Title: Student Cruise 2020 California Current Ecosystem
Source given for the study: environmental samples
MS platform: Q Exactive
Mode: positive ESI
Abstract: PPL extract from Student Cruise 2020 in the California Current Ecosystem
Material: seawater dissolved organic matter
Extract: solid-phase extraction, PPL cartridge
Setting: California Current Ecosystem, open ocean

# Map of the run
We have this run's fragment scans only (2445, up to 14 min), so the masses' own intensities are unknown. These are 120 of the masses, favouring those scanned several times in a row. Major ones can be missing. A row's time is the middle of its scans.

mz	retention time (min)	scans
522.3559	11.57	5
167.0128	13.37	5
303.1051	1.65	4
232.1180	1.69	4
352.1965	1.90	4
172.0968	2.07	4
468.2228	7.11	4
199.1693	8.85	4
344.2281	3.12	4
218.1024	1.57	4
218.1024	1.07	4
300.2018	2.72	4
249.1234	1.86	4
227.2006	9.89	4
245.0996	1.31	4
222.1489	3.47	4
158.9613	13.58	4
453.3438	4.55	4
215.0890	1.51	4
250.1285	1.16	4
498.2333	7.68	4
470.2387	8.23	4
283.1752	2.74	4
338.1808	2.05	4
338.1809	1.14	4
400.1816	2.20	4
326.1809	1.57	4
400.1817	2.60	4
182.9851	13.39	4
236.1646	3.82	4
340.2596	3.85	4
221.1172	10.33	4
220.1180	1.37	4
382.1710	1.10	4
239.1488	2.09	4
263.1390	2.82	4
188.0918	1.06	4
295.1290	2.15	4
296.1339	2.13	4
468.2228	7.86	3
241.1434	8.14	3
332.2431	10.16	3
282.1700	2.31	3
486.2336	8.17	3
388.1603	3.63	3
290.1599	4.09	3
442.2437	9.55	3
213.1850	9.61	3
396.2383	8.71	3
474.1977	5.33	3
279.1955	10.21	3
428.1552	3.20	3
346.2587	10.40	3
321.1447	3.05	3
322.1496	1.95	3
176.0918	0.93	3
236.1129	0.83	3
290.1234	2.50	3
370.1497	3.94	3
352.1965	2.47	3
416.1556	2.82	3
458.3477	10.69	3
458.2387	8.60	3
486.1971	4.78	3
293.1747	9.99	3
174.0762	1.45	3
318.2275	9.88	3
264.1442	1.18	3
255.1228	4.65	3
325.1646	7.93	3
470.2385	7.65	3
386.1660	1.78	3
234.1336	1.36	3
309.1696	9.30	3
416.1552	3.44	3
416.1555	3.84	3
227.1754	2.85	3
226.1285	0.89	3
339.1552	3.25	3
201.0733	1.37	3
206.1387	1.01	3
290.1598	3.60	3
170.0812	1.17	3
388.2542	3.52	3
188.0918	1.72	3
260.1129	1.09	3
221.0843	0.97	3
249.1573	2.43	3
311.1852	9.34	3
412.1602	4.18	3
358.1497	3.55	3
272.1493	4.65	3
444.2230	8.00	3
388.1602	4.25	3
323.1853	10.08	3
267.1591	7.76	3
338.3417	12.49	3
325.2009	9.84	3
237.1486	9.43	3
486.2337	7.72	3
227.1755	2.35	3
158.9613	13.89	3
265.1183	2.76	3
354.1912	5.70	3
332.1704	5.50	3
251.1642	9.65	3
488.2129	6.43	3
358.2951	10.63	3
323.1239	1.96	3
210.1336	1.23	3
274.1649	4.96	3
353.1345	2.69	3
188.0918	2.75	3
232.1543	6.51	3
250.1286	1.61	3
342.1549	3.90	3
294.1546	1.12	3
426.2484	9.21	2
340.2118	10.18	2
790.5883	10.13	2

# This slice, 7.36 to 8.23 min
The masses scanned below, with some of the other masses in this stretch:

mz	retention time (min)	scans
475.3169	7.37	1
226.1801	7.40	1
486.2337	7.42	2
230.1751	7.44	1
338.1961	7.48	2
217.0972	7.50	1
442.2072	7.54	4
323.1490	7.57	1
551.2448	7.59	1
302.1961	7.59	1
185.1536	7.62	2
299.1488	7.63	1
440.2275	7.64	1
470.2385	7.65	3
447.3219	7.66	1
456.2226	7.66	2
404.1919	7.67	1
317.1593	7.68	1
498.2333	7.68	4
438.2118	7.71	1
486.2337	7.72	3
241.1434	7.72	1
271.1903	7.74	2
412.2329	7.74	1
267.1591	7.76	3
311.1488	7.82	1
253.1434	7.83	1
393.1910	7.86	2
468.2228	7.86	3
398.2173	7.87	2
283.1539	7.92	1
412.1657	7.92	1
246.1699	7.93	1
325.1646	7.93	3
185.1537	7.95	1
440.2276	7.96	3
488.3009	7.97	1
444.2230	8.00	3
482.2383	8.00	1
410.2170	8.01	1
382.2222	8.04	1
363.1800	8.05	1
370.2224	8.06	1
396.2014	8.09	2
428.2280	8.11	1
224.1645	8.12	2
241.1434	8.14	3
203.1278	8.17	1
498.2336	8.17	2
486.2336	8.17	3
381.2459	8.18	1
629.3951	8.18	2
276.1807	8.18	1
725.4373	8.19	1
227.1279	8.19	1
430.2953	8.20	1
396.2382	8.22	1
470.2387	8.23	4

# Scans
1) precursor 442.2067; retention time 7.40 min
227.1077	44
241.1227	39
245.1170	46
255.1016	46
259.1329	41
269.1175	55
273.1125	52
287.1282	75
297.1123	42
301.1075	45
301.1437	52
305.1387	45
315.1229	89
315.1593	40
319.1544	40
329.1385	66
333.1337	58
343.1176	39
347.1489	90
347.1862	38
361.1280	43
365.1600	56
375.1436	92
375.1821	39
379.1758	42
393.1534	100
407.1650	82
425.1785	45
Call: Ion C21H32NO9+, likely [M+NH4]+ of C21H28O9; structure open. (p = 0.98).
Assigned peaks: m/z 227.1077 C15H15O2+; m/z 241.1227 C16H17O2+; m/z 245.1170 C15H17O3+; m/z 259.1329 C16H19O3+; m/z 297.1123 C18H17O4+; m/z 301.1437 C18H21O4+; m/z 305.1387 C17H21O5+; m/z 315.1229 C18H19O5+; m/z 315.1593 C19H23O4+; m/z 319.1544 C18H23O5+; m/z 329.1385 C19H21O5+; m/z 333.1337 C18H21O6+; m/z 347.1862 C20H27O5+ (loss of CH5NO4); m/z 365.1600 C19H25O7+ (loss of C2H7NO2); m/z 379.1758 C20H27O7+ (loss of CH5NO2)

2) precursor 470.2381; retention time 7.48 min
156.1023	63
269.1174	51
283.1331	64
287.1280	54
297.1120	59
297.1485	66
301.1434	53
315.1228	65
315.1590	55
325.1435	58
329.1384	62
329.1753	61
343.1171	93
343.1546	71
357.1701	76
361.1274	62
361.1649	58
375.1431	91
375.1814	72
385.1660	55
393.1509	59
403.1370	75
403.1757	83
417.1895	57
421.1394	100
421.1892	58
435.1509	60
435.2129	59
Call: The ion is C23H36NO9+.

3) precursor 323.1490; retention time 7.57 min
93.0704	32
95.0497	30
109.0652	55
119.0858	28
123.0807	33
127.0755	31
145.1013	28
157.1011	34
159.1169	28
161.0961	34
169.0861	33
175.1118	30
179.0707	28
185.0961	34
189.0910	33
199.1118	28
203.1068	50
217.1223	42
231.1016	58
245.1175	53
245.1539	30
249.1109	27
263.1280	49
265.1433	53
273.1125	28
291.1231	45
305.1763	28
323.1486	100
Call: Ion C17H23O6+, likely [M+H]+ of C17H22O6; structure open. (p = 0.84).
Assigned peaks: m/z 93.0704 C7H9+; m/z 95.0497 C6H7O+; m/z 109.0652 C7H9O+; m/z 119.0858 C9H11+; m/z 123.0807 C8H11O+; m/z 127.0755 C7H11O2+; m/z 145.1013 C11H13+; m/z 157.1011 C12H13+; m/z 159.1169 C12H15+; m/z 161.0961 C11H13O+; m/z 169.0861 C9H13O3+; m/z 175.1118 C12H15O+; m/z 179.0707 C10H11O3+; m/z 185.0961 C13H13O+; m/z 189.0910 C12H13O2+; m/z 199.1118 C14H15O+; m/z 203.1068 C13H15O2+; m/z 217.1223 C14H17O2+; m/z 231.1016 C14H15O3+ (loss of C3H8O3); m/z 245.1175 C15H17O3+ (loss of C2H6O3); m/z 245.1539 C16H21O2+ (loss of CH2O4); m/z 263.1280 C15H19O4+ (loss of C2H4O2); m/z 265.1433 C15H21O4+ (loss of C2H2O2); m/z 273.1125 C16H17O4+; m/z 291.1231 C16H19O5+ (loss of CH4O); m/z 323.1486 C17H23O6+ (precursor)

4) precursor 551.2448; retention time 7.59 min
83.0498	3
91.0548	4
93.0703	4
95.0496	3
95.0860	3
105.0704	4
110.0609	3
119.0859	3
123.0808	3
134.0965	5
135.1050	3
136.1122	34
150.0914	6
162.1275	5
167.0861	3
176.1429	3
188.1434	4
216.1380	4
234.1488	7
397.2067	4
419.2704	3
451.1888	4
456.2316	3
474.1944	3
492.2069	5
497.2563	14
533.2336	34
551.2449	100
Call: Low-mass fragments fit 150.0914 C9H12NO+, 136.1122 C9H14N+, 134.0965 C9H12N+, 123.0808 C8H11O+, 119.0859 C9H11+, 105.0704 C8H9+, 95.0860 C7H11+, 95.0496 C6H7O+, 93.0703 C7H9+, 91.0548 C7H7+, 83.0498 C5H7O+.

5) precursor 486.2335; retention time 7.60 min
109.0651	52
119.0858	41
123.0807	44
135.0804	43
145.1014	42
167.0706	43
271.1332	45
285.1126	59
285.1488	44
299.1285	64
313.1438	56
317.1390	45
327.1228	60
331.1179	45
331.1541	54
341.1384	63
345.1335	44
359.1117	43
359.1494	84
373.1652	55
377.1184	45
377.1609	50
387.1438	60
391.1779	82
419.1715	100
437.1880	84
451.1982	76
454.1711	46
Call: Ion C23H36NO10+, likely [M+NH4]+ of C23H32O10; structure open.

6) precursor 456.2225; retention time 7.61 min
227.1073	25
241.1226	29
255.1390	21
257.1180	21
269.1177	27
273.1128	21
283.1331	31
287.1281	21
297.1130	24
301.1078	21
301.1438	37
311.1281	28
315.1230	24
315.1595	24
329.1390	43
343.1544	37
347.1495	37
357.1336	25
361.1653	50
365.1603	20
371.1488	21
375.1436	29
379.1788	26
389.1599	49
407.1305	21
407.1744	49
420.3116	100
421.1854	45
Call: Ion C22H34NO9+, likely [M+NH4]+ of C22H30O9; structure open.

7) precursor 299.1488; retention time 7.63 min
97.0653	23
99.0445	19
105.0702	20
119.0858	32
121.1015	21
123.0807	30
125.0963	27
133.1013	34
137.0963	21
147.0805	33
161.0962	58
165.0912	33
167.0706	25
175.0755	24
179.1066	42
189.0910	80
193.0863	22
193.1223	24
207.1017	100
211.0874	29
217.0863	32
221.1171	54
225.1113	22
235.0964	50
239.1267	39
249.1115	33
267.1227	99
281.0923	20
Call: Ion C15H23O6+, likely [M+H]+ of C15H22O6; structure open. (p = 0.87).
Assigned peaks: m/z 97.0653 C6H9O+; m/z 99.0445 C5H7O2+; m/z 105.0702 C8H9+; m/z 119.0858 C9H11+; m/z 121.1015 C9H13+; m/z 123.0807 C8H11O+; m/z 125.0963 C8H13O+; m/z 133.1013 C10H13+; m/z 137.0963 C9H13O+; m/z 147.0805 C10H11O+; m/z 161.0962 C11H13O+; m/z 165.0912 C10H13O2+; m/z 167.0706 C9H11O3+; m/z 179.1066 C11H15O2+; m/z 189.0910 C12H13O2+; m/z 193.0863 C11H13O3+; m/z 193.1223 C12H17O2+; m/z 207.1017 C12H15O3+ (loss of C3H8O3); m/z 217.0863 C13H13O3+; m/z 221.1171 C13H17O3+ (loss of C2H6O3); m/z 235.0964 C13H15O4+; m/z 267.1227 C14H19O5+ (loss of CH4O)

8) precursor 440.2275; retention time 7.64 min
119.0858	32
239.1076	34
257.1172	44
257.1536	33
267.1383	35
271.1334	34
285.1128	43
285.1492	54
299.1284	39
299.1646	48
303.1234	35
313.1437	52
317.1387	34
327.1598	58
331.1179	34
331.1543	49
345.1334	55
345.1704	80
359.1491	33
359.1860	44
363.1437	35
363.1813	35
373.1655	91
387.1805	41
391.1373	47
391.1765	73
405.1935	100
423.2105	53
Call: Ion C22H34NO8+, likely [M+NH4]+ of C22H30O8; structure open. (p = 0.97).
Assigned peaks: m/z 119.0858 C9H11+; m/z 239.1076 C16H15O2+; m/z 257.1536 C17H21O2+; m/z 299.1646 C19H23O3+; m/z 313.1437 C19H21O4+; m/z 327.1598 C20H23O4+; m/z 331.1543 C19H23O5+; m/z 345.1334 C19H21O6+; m/z 345.1704 C20H25O5+; m/z 359.1491 C20H23O6+; m/z 359.1860 C21H27O5+; m/z 363.1813 C20H27O6+ (loss of C2H7NO2); m/z 373.1655 C21H25O6+; m/z 387.1805 C22H27O6+ (loss of 2 H2O + NH3); m/z 391.1765 C21H27O7+

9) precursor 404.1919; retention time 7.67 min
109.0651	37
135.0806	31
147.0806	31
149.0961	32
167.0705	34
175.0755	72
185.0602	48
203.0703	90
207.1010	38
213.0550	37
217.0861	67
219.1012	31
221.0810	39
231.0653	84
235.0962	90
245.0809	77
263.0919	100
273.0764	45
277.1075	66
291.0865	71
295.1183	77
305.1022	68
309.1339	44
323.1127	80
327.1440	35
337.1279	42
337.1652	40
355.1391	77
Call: Likely calcium adduct ion: CaC12H34N3O9+. (p = 0.71)

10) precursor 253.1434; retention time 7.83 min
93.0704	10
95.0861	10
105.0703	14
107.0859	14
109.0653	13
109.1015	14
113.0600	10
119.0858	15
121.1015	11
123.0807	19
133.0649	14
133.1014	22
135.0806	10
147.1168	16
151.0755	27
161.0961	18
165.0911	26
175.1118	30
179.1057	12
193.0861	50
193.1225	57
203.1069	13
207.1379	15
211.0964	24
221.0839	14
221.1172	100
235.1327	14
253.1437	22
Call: Ion C14H21O4+, likely [M+H]+ of C14H20O4; structure open. (p = 0.77).
Assigned peaks: m/z 93.0704 C7H9+; m/z 95.0861 C7H11+; m/z 105.0703 C8H9+; m/z 107.0859 C8H11+; m/z 109.0653 C7H9O+; m/z 109.1015 C8H13+; m/z 113.0600 C6H9O2+; m/z 119.0858 C9H11+; m/z 121.1015 C9H13+; m/z 123.0807 C8H11O+; m/z 133.0649 C9H9O+; m/z 133.1014 C10H13+; m/z 135.0806 C9H11O+; m/z 147.1168 C11H15+; m/z 151.0755 C9H11O2+; m/z 161.0961 C11H13O+ (loss of C3H8O3); m/z 165.0911 C10H13O2+ (loss of C4H8O2); m/z 175.1118 C12H15O+ (loss of C2H6O3); m/z 193.0861 C11H13O3+ (loss of C3H8O); m/z 193.1225 C12H17O2+ (loss of C2H4O2); m/z 203.1069 C13H15O2+; m/z 207.1379 C13H19O2+ (loss of CH2O2); m/z 211.0964 C11H15O4+ (loss of C3H6); m/z 221.1172 C13H17O3+ (loss of CH4O); m/z 235.1327 C14H19O3+ (loss of H2O); m/z 253.1437 C14H21O4+ (precursor)

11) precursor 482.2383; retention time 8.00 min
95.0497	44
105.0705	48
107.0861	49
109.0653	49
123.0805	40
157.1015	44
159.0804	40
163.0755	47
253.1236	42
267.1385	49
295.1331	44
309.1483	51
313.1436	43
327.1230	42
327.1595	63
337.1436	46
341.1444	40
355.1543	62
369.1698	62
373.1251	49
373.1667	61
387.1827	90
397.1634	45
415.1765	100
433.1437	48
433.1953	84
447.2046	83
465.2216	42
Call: Ion C24H36NO9+, likely [M+NH4]+ of C24H32O9; structure open. (p = 0.95).
Assigned peaks: m/z 95.0497 C6H7O+; m/z 105.0705 C8H9+; m/z 107.0861 C8H11+; m/z 109.0653 C7H9O+; m/z 123.0805 C8H11O+; m/z 157.1015 C12H13+; m/z 159.0804 C11H11O+; m/z 163.0755 C10H11O2+; m/z 253.1236 C17H17O2+; m/z 337.1436 C21H21O4+; m/z 355.1543 C21H23O5+; m/z 369.1698 C22H25O5+; m/z 373.1667 C21H25O6+; m/z 415.1765 C23H27O7+

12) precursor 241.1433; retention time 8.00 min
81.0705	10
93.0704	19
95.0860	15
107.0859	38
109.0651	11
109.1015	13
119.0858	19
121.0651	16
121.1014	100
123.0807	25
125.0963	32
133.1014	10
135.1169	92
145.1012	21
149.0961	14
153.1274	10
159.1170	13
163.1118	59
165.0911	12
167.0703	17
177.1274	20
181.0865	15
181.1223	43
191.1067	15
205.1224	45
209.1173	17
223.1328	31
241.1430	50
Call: Ion C13H21O4+, likely [M+H]+ of C13H20O4; structure open. (p = 0.96).
Assigned peaks: m/z 81.0705 C6H9+; m/z 93.0704 C7H9+; m/z 95.0860 C7H11+; m/z 107.0859 C8H11+; m/z 109.0651 C7H9O+; m/z 109.1015 C8H13+; m/z 119.0858 C9H11+; m/z 121.0651 C8H9O+; m/z 121.1014 C9H13+; m/z 123.0807 C8H11O+; m/z 125.0963 C8H13O+; m/z 133.1014 C10H13+; m/z 135.1169 C10H15+; m/z 145.1012 C11H13+; m/z 149.0961 C10H13O+ (loss of C3H8O3); m/z 153.1274 C10H17O+ (loss of C3H4O3); m/z 159.1170 C12H15+; m/z 163.1118 C11H15O+ (loss of C2H6O3); m/z 165.0911 C10H13O2+ (loss of C3H8O2); m/z 167.0703 C9H11O3+ (loss of C4H10O); m/z 177.1274 C12H17O+ (loss of CH2O2 + H2O); m/z 181.0865 C10H13O3+ (loss of C3H8O); m/z 181.1223 C11H17O2+ (loss of C2H4O2); m/z 191.1067 C12H15O2+; m/z 205.1224 C13H17O2+ (loss of 2 H2O); m/z 209.1173 C12H17O3+ (loss of CH4O); m/z 223.1328 C13H19O3+ (loss of H2O); m/z 241.1430 C13H21O4+ (precursor)

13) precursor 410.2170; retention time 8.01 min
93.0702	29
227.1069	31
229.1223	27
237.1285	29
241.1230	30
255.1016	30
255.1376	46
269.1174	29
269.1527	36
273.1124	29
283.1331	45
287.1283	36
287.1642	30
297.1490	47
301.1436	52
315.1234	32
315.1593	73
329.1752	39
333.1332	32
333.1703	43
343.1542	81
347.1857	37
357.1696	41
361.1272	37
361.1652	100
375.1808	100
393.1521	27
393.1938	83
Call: Ion C21H32NO7+, likely [M+NH4]+ of C21H28O7; structure open. (p = 0.98).
Assigned peaks: m/z 93.0702 C7H9+; m/z 229.1223 C15H17O2+; m/z 283.1331 C18H19O3+; m/z 287.1642 C18H23O3+; m/z 297.1490 C19H21O3+; m/z 301.1436 C18H21O4+; m/z 315.1234 C18H19O5+; m/z 315.1593 C19H23O4+; m/z 329.1752 C20H25O4+; m/z 333.1703 C19H25O5+ (loss of C2H7NO2); m/z 343.1542 C20H23O5+; m/z 347.1857 C20H27O5+ (loss of CH5NO2); m/z 361.1652 C20H25O6+; m/z 375.1808 C21H27O6+ (loss of H2O + NH3)

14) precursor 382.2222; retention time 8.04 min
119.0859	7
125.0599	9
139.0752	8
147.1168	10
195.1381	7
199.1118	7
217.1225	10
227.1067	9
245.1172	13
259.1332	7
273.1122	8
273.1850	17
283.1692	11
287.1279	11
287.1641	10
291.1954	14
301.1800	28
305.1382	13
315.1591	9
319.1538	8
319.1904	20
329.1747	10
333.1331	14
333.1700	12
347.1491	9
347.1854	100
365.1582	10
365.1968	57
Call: Ion C20H32NO6+, likely [M+NH4]+ of C20H28O6; structure open. (p = 0.98).
Assigned peaks: m/z 119.0859 C9H11+; m/z 125.0599 C7H9O2+; m/z 139.0752 C8H11O2+; m/z 147.1168 C11H15+; m/z 195.1381 C12H19O2+; m/z 199.1118 C14H15O+; m/z 217.1225 C14H17O2+; m/z 273.1850 C18H25O2+; m/z 283.1692 C19H23O2+; m/z 287.1279 C17H19O4+; m/z 287.1641 C18H23O3+; m/z 291.1954 C18H27O3+ (loss of C2H5NO3); m/z 301.1800 C19H25O3+; m/z 319.1904 C19H27O4+ (loss of CH5NO2); m/z 333.1700 C19H25O5+; m/z 347.1854 C20H27O5+ (loss of H2O + NH3); m/z 365.1968 C20H29O6+ (loss of NH3)

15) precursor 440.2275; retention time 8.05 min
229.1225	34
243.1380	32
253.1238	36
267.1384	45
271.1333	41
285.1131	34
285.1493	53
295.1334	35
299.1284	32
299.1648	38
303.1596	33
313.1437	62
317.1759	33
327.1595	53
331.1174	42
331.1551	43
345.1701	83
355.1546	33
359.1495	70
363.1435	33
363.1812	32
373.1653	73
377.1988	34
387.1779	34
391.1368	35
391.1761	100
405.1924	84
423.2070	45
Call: Ion C22H34NO8+, likely [M+NH4]+ of C22H30O8; structure open. (p = 0.98).
Assigned peaks: m/z 229.1225 C15H17O2+; m/z 243.1380 C16H19O2+; m/z 295.1334 C19H19O3+; m/z 299.1648 C19H23O3+; m/z 303.1596 C18H23O4+; m/z 313.1437 C19H21O4+; m/z 317.1759 C19H25O4+; m/z 327.1595 C20H23O4+; m/z 331.1551 C19H23O5+; m/z 345.1701 C20H25O5+; m/z 355.1546 C21H23O5+; m/z 359.1495 C20H23O6+; m/z 363.1812 C20H27O6+ (loss of C2H7NO2); m/z 373.1653 C21H25O6+; m/z 391.1761 C21H27O7+; m/z 405.1924 C22H29O7+ (loss of H2O + NH3)

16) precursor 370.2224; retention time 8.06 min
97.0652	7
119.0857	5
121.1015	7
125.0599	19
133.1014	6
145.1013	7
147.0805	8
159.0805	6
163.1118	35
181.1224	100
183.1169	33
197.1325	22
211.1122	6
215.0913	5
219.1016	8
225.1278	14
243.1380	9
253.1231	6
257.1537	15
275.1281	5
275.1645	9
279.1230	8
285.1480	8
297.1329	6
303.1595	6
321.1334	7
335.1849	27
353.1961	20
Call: Ion C19H32NO6+, likely [M+NH4]+ of C19H28O6; structure open. (p = 0.98).
Assigned peaks: m/z 97.0652 C6H9O+; m/z 119.0857 C9H11+; m/z 121.1015 C9H13+; m/z 125.0599 C7H9O2+; m/z 133.1014 C10H13+; m/z 145.1013 C11H13+; m/z 147.0805 C10H11O+; m/z 159.0805 C11H11O+; m/z 163.1118 C11H15O+; m/z 181.1224 C11H17O2+; m/z 183.1169 C14H15+; m/z 197.1325 C15H17+; m/z 215.0913 C10H15O5+; m/z 225.1278 C16H17O+; m/z 243.1380 C16H19O2+; m/z 253.1231 C17H17O2+; m/z 257.1537 C17H21O2+; m/z 275.1281 C16H19O4+; m/z 275.1645 C17H23O3+; m/z 303.1595 C18H23O4+; m/z 353.1961 C19H29O6+ (loss of NH3)

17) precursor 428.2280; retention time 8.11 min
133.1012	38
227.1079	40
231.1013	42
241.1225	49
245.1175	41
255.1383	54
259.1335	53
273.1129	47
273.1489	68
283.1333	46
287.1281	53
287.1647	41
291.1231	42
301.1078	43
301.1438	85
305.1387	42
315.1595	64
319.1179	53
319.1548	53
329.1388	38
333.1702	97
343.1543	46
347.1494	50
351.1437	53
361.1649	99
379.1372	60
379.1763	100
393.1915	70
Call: Ion C21H34NO8+, likely [M+NH4]+ of C21H30O8; structure open. (p = 0.96).
Assigned peaks: m/z 133.1012 C10H13+; m/z 227.1079 C15H15O2+; m/z 231.1013 C14H15O3+; m/z 283.1333 C18H19O3+; m/z 287.1647 C18H23O3+; m/z 301.1438 C18H21O4+; m/z 315.1595 C19H23O4+; m/z 319.1548 C18H23O5+; m/z 329.1388 C19H21O5+; m/z 333.1702 C19H25O5+; m/z 343.1543 C20H23O5+; m/z 347.1494 C19H23O6+; m/z 361.1649 C20H25O6+; m/z 379.1763 C20H27O7+; m/z 393.1915 C21H29O7+ (loss of H2O + NH3)

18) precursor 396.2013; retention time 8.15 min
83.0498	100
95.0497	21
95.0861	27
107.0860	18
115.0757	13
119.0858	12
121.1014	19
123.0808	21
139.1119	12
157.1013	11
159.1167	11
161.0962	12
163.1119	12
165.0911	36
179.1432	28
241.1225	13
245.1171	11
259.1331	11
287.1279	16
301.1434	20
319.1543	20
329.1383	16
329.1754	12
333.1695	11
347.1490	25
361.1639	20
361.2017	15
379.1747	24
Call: Ion C20H30NO7+, likely [M+NH4]+ of C20H26O7; structure open. (p = 0.98).
Assigned peaks: m/z 83.0498 C5H7O+; m/z 95.0497 C6H7O+; m/z 95.0861 C7H11+; m/z 107.0860 C8H11+; m/z 115.0757 C6H11O2+; m/z 119.0858 C9H11+; m/z 121.1014 C9H13+; m/z 123.0808 C8H11O+; m/z 139.1119 C9H15O+; m/z 157.1013 C12H13+; m/z 159.1167 C12H15+; m/z 161.0962 C11H13O+; m/z 163.1119 C11H15O+; m/z 165.0911 C10H13O2+; m/z 179.1432 C12H19O+; m/z 245.1171 C15H17O3+; m/z 259.1331 C16H19O3+; m/z 287.1279 C17H19O4+; m/z 319.1543 C18H23O5+ (loss of C2H7NO2); m/z 347.1490 C19H23O6+

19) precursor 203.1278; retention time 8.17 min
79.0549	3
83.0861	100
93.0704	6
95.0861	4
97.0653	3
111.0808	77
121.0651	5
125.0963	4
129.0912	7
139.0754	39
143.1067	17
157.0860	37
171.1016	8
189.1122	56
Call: Ion C10H19O4+, likely [M+H]+ of C10H18O4; structure open. (p = 0.99). Likely class: Fatty Acyls.
Assigned peaks: m/z 83.0861 C6H11+; m/z 93.0704 C7H9+; m/z 95.0861 C7H11+; m/z 111.0808 C7H11O+ (loss of C3H8O3); m/z 121.0651 C8H9O+; m/z 125.0963 C8H13O+ (loss of C2H6O3); m/z 129.0912 C7H13O2+ (loss of C3H6O2); m/z 139.0754 C8H11O2+; m/z 143.1067 C8H15O2+ (loss of C2H4O2); m/z 157.0860 C8H13O3+ (loss of C2H6O); m/z 171.1016 C9H15O3+ (loss of CH4O); m/z 189.1122 C9H17O4+ (loss of CH2)
Ranked candidates for C10H18O4 [M+H]+: 18% 8-ethoxy-8-oxooctanoic acid, CCOC(=O)CCCCCCC(=O)O; 13% Dimethyl suberate, COC(=O)CCCCCCC(=O)OC; 9% Sebacic acid, O=C(O)CCCCCCCCC(=O)O; 8% COC(=O)CCCCCCCC(=O)O; 52% something else

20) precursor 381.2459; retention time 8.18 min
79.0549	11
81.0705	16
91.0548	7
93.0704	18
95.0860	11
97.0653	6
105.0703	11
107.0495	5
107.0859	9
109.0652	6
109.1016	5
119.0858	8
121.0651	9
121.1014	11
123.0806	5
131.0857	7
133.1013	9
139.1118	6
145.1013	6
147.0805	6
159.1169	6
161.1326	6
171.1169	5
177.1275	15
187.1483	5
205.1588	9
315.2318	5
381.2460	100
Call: Precursor ion composition C22H37O3S+; no structure assigned.
Assigned peaks: m/z 79.0549 C6H7+; m/z 81.0705 C6H9+; m/z 91.0548 C7H7+; m/z 93.0704 C7H9+; m/z 95.0860 C7H11+; m/z 97.0653 C6H9O+; m/z 105.0703 C8H9+; m/z 107.0495 C7H7O+; m/z 107.0859 C8H11+; m/z 109.0652 C7H9O+; m/z 109.1016 C8H13+; m/z 119.0858 C9H11+; m/z 121.0651 C8H9O+; m/z 121.1014 C9H13+; m/z 123.0806 C8H11O+; m/z 131.0857 C10H11+; m/z 133.1013 C10H13+; m/z 139.1118 C9H15O+; m/z 145.1013 C11H13+; m/z 147.0805 C10H11O+; m/z 159.1169 C12H15+; m/z 161.1326 C12H17+; m/z 171.1169 C13H15+; m/z 177.1275 C12H17O+; m/z 187.1483 C14H19+; m/z 205.1588 C14H21O+; m/z 381.2460 C22H37O3S+ (precursor)

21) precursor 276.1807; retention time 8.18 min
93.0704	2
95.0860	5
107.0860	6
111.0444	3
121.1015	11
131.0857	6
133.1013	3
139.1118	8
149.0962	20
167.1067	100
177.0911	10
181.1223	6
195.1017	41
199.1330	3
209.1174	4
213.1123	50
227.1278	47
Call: Ion C13H26NO5+, likely [M+NH4]+ of C13H22O5; structure open. (p = 1.00).
Assigned peaks: m/z 95.0860 C7H11+; m/z 107.0860 C8H11+; m/z 121.1015 C9H13+; m/z 131.0857 C10H11+; m/z 139.1118 C9H15O+; m/z 149.0962 C10H13O+; m/z 167.1067 C10H15O2+; m/z 177.0911 C11H13O2+; m/z 181.1223 C11H17O2+; m/z 195.1017 C11H15O3+; m/z 213.1123 C11H17O4+; m/z 227.1278 C12H19O4+
Ranked candidates for C13H22O5 [M+NH4]+: 43% dimethyl 4-oxoundecanedioate, COC(=O)CCCCCCC(=O)CCC(=O)OC; 9% dimethyl 6-oxoundecanedioate, COC(=O)CCCCC(=O)CCCCC(=O)OC; 6% dimethyl 5-oxoundecanedioate, COC(=O)CCCCCC(=O)CCCC(=O)OC; 6% dimethyl 2-(4-oxobutyl)heptanedioate, COC(=O)CCCCC(CCCC=O)C(=O)OC; 36% something else

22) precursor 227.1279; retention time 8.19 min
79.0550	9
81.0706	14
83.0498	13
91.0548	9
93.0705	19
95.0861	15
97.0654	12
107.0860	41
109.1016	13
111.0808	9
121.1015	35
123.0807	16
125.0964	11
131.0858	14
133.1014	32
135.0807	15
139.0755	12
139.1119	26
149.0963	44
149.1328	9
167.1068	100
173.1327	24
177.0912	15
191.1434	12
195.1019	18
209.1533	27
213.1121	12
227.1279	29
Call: The ion is C12H19O4+. (p = 1.00).
Assigned peaks: m/z 79.0550 C6H7+; m/z 81.0706 C6H9+; m/z 83.0498 C5H7O+; m/z 91.0548 C7H7+; m/z 93.0705 C7H9+; m/z 95.0861 C7H11+; m/z 97.0654 C6H9O+; m/z 107.0860 C8H11+; m/z 109.1016 C8H13+; m/z 111.0808 C7H11O+; m/z 121.1015 C9H13+; m/z 123.0807 C8H11O+; m/z 125.0964 C8H13O+; m/z 131.0858 C10H11+; m/z 133.1014 C10H13+ (loss of C2H6O4); m/z 135.0807 C9H11O+ (loss of C3H8O3); m/z 139.0755 C8H11O2+ (loss of C4H8O2); m/z 139.1119 C9H15O+ (loss of C3H4O3); m/z 149.0963 C10H13O+ (loss of C2H6O3); m/z 149.1328 C11H17+ (loss of CH2O4); m/z 167.1068 C10H15O2+ (loss of C2H4O2); m/z 177.0912 C11H13O2+; m/z 195.1019 C11H15O3+ (loss of CH4O); m/z 213.1121 C11H17O4+ (loss of CH2); m/z 227.1279 C12H19O4+ (precursor)

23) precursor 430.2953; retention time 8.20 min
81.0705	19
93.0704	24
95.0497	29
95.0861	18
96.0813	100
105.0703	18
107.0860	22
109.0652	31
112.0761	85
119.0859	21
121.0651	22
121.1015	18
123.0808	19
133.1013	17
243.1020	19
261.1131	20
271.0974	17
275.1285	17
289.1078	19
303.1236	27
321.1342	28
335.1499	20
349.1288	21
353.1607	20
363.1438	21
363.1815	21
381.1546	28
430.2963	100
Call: The ion is C26H40NO4+. (p = 1.00).
Assigned peaks: m/z 81.0705 C6H9+; m/z 93.0704 C7H9+; m/z 95.0497 C6H7O+; m/z 95.0861 C7H11+; m/z 96.0813 C6H10N+; m/z 105.0703 C8H9+; m/z 107.0860 C8H11+; m/z 109.0652 C7H9O+; m/z 112.0761 C6H10NO+; m/z 119.0859 C9H11+; m/z 121.0651 C8H9O+; m/z 121.1015 C9H13+; m/z 123.0808 C8H11O+; m/z 133.1013 C10H13+; m/z 243.1020 C15H15O3+; m/z 261.1131 C15H17O4+; m/z 275.1285 C16H19O4+; m/z 430.2963 C26H40NO4+ (precursor)

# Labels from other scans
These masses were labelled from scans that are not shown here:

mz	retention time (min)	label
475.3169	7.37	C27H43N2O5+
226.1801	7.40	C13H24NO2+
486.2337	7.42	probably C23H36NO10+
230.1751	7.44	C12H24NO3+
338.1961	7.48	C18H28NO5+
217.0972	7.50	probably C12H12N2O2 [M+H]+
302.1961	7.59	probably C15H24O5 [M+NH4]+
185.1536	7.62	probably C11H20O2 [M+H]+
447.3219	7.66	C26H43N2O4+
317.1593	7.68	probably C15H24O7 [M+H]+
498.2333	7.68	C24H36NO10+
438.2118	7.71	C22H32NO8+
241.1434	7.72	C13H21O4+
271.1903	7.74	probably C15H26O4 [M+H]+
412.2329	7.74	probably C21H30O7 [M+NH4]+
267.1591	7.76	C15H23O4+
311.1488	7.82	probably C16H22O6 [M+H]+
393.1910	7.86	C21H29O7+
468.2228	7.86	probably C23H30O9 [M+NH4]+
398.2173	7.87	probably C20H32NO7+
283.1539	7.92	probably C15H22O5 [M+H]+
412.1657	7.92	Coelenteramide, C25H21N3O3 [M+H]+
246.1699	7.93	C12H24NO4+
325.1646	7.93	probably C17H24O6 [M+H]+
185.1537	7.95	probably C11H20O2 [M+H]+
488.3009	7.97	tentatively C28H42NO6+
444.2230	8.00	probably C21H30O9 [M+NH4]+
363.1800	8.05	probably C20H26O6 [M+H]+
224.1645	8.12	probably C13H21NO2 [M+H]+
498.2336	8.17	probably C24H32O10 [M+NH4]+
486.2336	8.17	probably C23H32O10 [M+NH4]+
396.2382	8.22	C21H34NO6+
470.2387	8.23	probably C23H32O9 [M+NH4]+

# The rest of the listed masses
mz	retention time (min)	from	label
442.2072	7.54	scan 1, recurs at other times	probably C21H28O9 [M+NH4]+ (perhaps background, or a peak's tail)
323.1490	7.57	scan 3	probably C17H22O6 [M+H]+
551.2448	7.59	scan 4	unknown
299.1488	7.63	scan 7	probably C15H22O6 [M+H]+
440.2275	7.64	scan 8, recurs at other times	probably C22H30O8 [M+NH4]+ (perhaps background, or a peak's tail)
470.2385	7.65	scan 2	probably C23H36NO9+
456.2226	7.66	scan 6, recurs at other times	probably C22H30O9 [M+NH4]+ (perhaps background, or a peak's tail)
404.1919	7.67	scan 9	probably a calcium adduct ion
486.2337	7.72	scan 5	probably C23H32O10 [M+NH4]+
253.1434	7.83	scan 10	probably C14H20O4 [M+H]+
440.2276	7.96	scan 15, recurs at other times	probably C22H30O8 [M+NH4]+ (perhaps background, or a peak's tail)
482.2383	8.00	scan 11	probably C24H32O9 [M+NH4]+
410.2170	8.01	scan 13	probably C21H28O7 [M+NH4]+
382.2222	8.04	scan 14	probably C20H28O6 [M+NH4]+
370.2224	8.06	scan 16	probably C19H28O6 [M+NH4]+
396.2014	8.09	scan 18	probably C20H26O7 [M+NH4]+
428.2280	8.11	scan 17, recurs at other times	probably C21H30O8 [M+NH4]+ (perhaps background, or a peak's tail)
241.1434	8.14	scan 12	probably C13H20O4 [M+H]+
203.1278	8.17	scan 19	probably C10H18O4 [M+H]+
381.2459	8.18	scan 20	C22H37O3S+
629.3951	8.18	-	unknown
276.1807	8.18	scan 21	probably C13H22O5 [M+NH4]+
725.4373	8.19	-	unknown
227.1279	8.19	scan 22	C12H19O4+
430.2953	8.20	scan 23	C26H40NO4+